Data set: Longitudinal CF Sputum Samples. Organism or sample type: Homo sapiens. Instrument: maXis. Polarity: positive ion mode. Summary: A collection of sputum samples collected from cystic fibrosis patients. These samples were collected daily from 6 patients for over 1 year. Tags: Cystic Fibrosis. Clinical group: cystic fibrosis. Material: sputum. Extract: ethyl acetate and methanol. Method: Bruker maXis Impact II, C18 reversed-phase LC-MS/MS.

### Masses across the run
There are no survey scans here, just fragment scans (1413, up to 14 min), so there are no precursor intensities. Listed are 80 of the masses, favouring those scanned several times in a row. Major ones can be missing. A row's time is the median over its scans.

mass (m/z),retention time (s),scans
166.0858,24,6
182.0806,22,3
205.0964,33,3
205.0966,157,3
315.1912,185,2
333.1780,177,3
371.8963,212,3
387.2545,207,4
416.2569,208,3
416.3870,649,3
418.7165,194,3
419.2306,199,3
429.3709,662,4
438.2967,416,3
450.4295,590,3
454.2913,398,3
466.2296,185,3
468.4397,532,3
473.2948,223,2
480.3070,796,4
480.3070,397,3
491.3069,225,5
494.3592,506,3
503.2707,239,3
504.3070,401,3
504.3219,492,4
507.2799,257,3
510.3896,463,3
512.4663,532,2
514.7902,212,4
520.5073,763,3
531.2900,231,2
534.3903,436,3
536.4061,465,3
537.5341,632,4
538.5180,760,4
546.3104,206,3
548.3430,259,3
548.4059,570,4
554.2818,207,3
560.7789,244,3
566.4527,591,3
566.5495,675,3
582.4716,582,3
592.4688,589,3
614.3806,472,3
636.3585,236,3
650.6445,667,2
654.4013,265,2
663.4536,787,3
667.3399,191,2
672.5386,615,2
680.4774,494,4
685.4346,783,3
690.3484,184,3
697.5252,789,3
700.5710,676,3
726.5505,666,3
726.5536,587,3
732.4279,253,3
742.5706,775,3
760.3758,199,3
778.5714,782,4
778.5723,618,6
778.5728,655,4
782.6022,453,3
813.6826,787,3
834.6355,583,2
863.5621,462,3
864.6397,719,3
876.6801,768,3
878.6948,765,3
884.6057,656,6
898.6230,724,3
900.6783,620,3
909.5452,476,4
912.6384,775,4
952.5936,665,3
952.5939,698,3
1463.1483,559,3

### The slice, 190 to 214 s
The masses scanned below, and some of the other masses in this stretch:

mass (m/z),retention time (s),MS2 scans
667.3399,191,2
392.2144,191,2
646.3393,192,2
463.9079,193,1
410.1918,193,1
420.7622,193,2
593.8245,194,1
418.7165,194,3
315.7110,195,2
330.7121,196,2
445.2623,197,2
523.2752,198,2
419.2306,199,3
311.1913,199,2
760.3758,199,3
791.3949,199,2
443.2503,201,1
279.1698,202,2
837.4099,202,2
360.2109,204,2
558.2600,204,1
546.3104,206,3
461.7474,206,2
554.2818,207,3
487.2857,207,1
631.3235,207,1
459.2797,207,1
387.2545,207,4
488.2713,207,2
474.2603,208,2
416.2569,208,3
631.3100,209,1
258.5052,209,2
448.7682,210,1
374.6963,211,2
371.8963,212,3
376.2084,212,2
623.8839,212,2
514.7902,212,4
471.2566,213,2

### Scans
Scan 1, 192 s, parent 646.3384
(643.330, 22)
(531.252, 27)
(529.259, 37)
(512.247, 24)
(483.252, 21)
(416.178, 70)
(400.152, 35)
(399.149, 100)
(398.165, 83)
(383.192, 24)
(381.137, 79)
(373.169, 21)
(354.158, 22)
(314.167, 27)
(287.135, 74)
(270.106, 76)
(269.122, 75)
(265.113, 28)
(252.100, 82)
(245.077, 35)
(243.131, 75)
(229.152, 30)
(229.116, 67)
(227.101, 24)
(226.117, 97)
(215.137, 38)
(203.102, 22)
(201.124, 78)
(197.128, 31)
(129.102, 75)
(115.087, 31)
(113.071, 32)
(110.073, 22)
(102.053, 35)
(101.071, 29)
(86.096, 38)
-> Fragments with one fitting formula: 129.102 C6H13N2O+, 113.071 C5H9N2O+, 86.096 C5H12N+. Commonly read as 86.096 (leucine or isoleucine immonium), though other structures fit.

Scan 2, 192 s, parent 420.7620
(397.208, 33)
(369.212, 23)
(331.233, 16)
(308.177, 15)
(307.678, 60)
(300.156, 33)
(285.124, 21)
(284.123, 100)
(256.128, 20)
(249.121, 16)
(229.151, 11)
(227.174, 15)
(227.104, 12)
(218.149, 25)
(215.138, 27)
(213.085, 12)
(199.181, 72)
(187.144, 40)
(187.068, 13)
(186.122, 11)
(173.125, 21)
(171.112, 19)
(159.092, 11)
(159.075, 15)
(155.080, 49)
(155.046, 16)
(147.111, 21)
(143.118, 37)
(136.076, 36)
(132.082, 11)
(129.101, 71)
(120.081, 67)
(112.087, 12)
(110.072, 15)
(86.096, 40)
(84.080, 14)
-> Fragments with one fitting formula: 171.112 C8H15N2O2+, 159.092 C10H11N2+, 143.118 C7H15N2O+, 120.081 C8H10N+, 86.096 C5H12N+, 84.080 C5H10N+. Commonly read as 120.081 (phenylalanine immonium), 86.096 (leucine or isoleucine immonium), though other structures fit.

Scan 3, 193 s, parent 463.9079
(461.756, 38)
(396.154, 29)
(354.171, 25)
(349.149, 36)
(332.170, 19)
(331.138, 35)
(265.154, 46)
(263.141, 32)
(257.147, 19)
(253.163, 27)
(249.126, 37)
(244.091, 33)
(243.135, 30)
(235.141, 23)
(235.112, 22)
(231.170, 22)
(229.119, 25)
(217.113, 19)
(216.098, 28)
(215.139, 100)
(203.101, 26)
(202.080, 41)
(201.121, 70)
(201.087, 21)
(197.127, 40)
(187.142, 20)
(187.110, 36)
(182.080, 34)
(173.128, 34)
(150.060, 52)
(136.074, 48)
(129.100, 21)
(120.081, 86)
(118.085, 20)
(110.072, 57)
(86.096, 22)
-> Fragments with one fitting formula: 173.128 C8H17N2O2+, 120.081 C8H10N+, 86.096 C5H12N+. Commonly read as 120.081 (phenylalanine immonium), 86.096 (leucine or isoleucine immonium), though other structures fit.

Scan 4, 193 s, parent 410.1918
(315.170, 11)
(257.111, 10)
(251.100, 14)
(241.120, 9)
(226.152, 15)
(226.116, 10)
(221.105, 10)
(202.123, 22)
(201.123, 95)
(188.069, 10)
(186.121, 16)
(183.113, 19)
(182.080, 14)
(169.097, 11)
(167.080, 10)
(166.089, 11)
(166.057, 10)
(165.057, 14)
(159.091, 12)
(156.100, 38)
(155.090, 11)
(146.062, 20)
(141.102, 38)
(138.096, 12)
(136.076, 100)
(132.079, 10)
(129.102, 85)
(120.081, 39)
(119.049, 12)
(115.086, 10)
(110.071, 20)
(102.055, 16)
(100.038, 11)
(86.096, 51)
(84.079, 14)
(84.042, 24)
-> Tentatively Leu-Asp-Tyr, CC(C)CC(N)C(=O)NC(CC(=O)O)C(=O)NC(Cc1ccc(O)cc1)C(=O)O or a related isomer (C19H27N3O7, [M+H]+). Class: Polypeptides.
Assigned peaks: 86.096 C5H12N+ | 102.055 C4H8NO2+ | 110.071 C5H8N3+ | 115.086 C5H11N2O+ | 119.049 C8H7O+ | 120.081 C8H10N+ | 129.102 C6H13N2O+ | 136.076 C8H10NO+ | 141.102 C7H13N2O+ | 159.091 C10H11N2+ | 165.057 C12H7N+• | 169.097 C8H13N2O2+ | 182.080 C9H12NO3+ | 183.113 C9H15N2O2+ | 201.123 C9H17N2O3+ | 202.123 C13H16NO+ | 315.170 C18H23N2O3+ (CH5NO4 lost)

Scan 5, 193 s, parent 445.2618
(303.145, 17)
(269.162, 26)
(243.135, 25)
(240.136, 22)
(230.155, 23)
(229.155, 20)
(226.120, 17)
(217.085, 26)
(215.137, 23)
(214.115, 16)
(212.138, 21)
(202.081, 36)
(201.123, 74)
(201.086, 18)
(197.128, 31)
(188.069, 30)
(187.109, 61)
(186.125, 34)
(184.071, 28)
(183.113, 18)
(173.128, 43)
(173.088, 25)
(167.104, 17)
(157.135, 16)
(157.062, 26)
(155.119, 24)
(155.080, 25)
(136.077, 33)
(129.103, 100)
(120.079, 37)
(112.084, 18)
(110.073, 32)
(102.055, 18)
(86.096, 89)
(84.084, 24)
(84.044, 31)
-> Fragments with one fitting formula: 173.128 C8H17N2O2+, 102.055 C4H8NO2+, 86.096 C5H12N+, 84.044 C4H6NO+. Commonly read as 84.044 (glutamate or glutamine fragment), though other structures fit.

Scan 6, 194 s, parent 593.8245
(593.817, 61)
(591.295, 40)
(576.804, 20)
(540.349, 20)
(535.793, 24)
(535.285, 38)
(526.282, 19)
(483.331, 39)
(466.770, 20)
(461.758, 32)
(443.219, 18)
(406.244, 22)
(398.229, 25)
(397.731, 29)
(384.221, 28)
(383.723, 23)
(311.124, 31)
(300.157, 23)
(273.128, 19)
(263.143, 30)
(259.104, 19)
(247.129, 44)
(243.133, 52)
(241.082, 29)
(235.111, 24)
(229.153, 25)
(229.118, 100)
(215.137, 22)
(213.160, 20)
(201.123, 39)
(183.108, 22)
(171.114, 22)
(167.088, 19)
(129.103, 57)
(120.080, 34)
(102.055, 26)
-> Fragments with one fitting formula: 120.080 C8H10N+, 102.055 C4H8NO2+. Commonly read as 120.080 (phenylalanine immonium), though other structures fit.

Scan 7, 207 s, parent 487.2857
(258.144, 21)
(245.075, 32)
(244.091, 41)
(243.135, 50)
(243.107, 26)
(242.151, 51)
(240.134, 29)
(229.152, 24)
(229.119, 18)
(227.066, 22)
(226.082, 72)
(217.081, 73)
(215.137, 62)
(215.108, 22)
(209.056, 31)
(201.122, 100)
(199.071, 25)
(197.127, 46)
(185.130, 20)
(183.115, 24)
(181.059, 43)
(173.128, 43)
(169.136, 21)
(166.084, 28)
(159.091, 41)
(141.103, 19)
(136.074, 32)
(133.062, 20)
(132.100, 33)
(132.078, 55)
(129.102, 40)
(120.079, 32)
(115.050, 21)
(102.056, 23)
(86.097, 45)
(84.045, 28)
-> Tentative composition C21H39N6O7+.
Assigned peaks: 84.045 C4H6NO+ | 86.097 C5H12N+ | 115.050 C4H7N2O2+ | 129.102 C6H13N2O+ | 133.062 C7H7N3+• | 136.074 C6H8N4+• | 159.091 C10H11N2+ | 166.084 C7H10N4O+• | 173.128 C8H17N2O2+ | 181.059 C6H7N5O2+• | 197.127 C10H17N2O2+ | 199.071 C8H11N2O4+ | 217.081 C8H13N2O5+ | 226.082 C9H12N3O4+ | 229.119 C11H13N6+ | 240.134 C11H18N3O3+ | 243.107 C9H15N4O4+ | 243.135 C12H15N6+ | 244.091 C7H12N6O4+• | 258.144 C11H20N3O4+

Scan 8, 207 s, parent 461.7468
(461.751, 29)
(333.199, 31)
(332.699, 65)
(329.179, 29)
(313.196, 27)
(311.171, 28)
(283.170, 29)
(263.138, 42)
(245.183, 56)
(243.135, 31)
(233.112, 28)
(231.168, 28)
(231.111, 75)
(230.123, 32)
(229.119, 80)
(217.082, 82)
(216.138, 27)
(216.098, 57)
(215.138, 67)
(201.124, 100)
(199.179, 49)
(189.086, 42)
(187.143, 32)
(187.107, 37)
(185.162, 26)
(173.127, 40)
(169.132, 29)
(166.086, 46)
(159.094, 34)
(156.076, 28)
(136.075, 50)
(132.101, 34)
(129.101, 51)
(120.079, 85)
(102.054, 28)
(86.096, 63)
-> Fragments with one fitting formula: 166.086 C9H12NO2+, 136.075 C8H10NO+, 132.101 C6H14NO2+, 86.096 C5H12N+. Commonly read as 136.075 (tyrosine immonium), 86.096 (leucine or isoleucine immonium), though other structures fit.

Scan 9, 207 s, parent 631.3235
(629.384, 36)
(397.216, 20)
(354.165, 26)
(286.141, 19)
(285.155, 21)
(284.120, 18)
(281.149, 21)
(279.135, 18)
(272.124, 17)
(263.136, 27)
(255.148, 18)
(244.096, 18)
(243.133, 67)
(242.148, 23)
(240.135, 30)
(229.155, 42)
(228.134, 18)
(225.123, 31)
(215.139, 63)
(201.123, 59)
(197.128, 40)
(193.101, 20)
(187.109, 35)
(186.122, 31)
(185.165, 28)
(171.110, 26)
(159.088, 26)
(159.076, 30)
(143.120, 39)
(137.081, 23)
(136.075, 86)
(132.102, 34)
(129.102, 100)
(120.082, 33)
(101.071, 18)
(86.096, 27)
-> Fragments with one fitting formula: 159.076 C6H11N2O3+, 136.075 C8H10NO+, 129.102 C6H13N2O+, 101.071 C4H9N2O+, 86.096 C5H12N+. Commonly read as 136.075 (tyrosine immonium), 86.096 (leucine or isoleucine immonium), though other structures fit.

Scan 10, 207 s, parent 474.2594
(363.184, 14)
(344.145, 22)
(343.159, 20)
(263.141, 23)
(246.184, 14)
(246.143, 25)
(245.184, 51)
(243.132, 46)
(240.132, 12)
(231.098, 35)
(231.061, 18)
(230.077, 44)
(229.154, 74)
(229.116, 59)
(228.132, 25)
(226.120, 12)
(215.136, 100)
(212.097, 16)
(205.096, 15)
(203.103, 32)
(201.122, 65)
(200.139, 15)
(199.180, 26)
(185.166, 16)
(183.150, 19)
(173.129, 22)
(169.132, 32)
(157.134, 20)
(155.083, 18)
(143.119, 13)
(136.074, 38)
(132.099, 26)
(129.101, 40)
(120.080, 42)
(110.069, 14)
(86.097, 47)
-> Tentative composition C25H36N3O6+. This spectrum alone may not be enough to confirm it.

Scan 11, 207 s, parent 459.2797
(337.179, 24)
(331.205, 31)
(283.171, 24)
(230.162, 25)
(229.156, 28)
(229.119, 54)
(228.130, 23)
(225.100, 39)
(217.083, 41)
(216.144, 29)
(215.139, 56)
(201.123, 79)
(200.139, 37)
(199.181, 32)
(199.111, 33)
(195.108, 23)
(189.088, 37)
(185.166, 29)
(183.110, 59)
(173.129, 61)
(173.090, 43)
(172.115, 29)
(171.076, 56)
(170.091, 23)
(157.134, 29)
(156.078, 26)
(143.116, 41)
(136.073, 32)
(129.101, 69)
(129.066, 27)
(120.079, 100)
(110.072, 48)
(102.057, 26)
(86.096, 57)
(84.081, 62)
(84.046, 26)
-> Fragments with one fitting formula: 171.076 C7H11N2O3+, 86.096 C5H12N+, 84.081 C5H10N+. Commonly read as 86.096 (leucine or isoleucine immonium), 84.081 (lysine or pipecolate immonium), though other structures fit.

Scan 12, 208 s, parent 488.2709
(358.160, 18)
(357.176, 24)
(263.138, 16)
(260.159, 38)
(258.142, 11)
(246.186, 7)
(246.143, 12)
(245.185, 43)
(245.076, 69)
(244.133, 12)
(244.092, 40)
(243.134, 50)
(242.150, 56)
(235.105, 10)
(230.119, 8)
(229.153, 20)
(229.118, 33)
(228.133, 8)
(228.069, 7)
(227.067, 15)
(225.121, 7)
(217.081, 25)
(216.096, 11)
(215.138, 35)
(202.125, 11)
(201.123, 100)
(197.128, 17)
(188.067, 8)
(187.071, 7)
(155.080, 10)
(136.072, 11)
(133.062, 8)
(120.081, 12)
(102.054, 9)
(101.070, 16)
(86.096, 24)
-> Ion C21H38N5O8+, likely [M+H]+ of C21H37N5O8; structure open.
Assigned peaks: 86.096 C5H12N+ | 101.070 C4H9N2O+ | 102.054 C4H8NO2+ | 120.081 C8H10N+ | 155.080 C7H11N2O2+ | 187.071 C7H11N2O4+ | 197.128 C10H17N2O2+ | 201.123 C9H17N2O3+ | 215.138 C10H19N2O3+ | 216.096 C8H14N3O4+ | 217.081 C8H13N2O5+ | 228.133 C10H18N3O3+ | 229.118 C10H17N2O4+ | 229.153 C11H21N2O3+ | 242.150 C11H20N3O3+ | 244.092 C9H14N3O5+ | 244.133 C15H18NO2+ | 245.076 C9H13N2O6+ | 245.185 C12H25N2O3+ | 246.186 C16H24NO+ | 263.138 C14H19N2O3+ | 357.176 C15H25N4O6+ (C6H13NO2 lost) | 358.160 C15H24N3O7+ (C6H14N2O lost)

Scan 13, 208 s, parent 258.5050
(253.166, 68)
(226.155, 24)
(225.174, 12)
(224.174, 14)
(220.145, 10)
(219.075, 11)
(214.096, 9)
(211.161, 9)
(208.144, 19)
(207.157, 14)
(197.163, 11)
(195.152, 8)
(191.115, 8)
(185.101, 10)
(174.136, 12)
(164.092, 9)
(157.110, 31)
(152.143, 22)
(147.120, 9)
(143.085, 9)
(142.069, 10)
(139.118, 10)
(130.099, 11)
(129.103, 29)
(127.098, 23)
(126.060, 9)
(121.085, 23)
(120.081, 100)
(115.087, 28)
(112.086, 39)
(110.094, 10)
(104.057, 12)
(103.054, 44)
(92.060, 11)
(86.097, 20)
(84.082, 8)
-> Unassigned.

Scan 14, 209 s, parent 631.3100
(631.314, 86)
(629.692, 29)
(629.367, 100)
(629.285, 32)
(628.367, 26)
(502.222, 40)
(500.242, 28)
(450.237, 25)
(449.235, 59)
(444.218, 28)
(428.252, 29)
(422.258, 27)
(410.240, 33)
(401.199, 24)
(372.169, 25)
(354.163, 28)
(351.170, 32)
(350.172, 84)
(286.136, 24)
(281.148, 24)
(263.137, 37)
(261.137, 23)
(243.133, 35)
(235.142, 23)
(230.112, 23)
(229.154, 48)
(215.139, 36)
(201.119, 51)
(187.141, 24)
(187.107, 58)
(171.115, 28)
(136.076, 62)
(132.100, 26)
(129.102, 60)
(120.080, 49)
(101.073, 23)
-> Fragments with one fitting formula: 136.076 C8H10NO+, 129.102 C6H13N2O+, 120.080 C8H10N+. Commonly read as 136.076 (tyrosine immonium), 120.080 (phenylalanine immonium), though other structures fit.

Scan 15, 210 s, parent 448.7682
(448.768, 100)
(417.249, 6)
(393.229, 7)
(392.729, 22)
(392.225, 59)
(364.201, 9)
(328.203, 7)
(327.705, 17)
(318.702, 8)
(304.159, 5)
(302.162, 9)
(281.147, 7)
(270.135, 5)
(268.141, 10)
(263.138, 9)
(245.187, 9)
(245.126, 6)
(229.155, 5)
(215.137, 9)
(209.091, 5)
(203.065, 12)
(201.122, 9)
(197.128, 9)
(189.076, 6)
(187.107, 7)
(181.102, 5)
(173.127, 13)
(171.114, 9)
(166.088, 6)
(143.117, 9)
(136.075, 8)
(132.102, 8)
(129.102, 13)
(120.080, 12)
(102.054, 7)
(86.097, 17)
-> Fragments with one fitting formula: 136.075 C8H10NO+, 132.102 C6H14NO2+, 129.102 C6H13N2O+, 120.080 C8H10N+, 86.097 C5H12N+. Commonly read as 120.080 (phenylalanine immonium), 86.097 (leucine or isoleucine immonium), though other structures fit.

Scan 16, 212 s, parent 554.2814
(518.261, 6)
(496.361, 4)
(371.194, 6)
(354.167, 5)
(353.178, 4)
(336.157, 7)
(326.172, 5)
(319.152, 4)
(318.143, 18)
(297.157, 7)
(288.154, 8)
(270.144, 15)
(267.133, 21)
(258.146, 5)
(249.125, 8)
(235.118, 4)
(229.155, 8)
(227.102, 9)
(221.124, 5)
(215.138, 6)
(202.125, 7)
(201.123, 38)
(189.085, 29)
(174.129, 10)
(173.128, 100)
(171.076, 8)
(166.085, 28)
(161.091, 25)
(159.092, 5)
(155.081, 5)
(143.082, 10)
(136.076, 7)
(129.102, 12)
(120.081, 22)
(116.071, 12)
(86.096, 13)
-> Ion C25H40N5O9+, likely [M+H]+ of C25H39N5O9; structure open.
Assigned peaks: 86.096 C5H12N+ | 116.071 C5H10NO2+ | 120.081 C8H10N+ | 129.102 C6H13N2O+ | 136.076 C8H10NO+ | 143.082 C6H11N2O2+ | 155.081 C7H11N2O2+ | 159.092 C10H11N2+ | 161.091 C6H13N2O3+ | 166.085 C9H12NO2+ | 171.076 C7H11N2O3+ | 173.128 C8H17N2O2+ | 201.123 C9H17N2O3+ | 215.138 C10H19N2O3+ | 221.124 C7H17N4O4+ | 227.102 C10H15N2O4+ | 267.133 C13H19N2O4+ | 270.144 C12H20N3O4+ | 288.154 C12H22N3O5+ | 318.143 C16H20N3O4+ | 319.152 C18H23O5+ | 518.261 C25H36N5O7+ (2 H2O lost)

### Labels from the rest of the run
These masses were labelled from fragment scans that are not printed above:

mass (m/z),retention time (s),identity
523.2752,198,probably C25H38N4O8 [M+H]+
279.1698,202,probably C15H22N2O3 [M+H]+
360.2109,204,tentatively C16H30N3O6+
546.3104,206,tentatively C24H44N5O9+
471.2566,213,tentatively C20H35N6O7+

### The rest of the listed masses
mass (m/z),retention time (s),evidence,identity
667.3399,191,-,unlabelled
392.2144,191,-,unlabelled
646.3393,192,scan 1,unlabelled
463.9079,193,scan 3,unlabelled
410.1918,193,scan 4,"tentatively Leu-Asp-Tyr or an isomer, C19H27N3O7 [M+H]+"
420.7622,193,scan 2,unlabelled
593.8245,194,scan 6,unlabelled
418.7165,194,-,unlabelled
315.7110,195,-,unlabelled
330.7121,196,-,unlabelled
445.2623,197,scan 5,unlabelled
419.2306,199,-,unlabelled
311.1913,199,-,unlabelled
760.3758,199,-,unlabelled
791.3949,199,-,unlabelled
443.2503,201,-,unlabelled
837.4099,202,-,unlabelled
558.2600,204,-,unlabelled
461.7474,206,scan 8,unlabelled
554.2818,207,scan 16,probably C25H39N5O9 [M+H]+
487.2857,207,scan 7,tentatively C21H39N6O7+
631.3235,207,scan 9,unlabelled
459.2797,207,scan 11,unlabelled
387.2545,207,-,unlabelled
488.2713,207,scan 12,probably C21H37N5O8 [M+H]+
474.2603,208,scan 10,tentatively C25H36N3O6+
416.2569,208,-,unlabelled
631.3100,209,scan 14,unlabelled
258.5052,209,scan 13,unlabelled
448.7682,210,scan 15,unlabelled
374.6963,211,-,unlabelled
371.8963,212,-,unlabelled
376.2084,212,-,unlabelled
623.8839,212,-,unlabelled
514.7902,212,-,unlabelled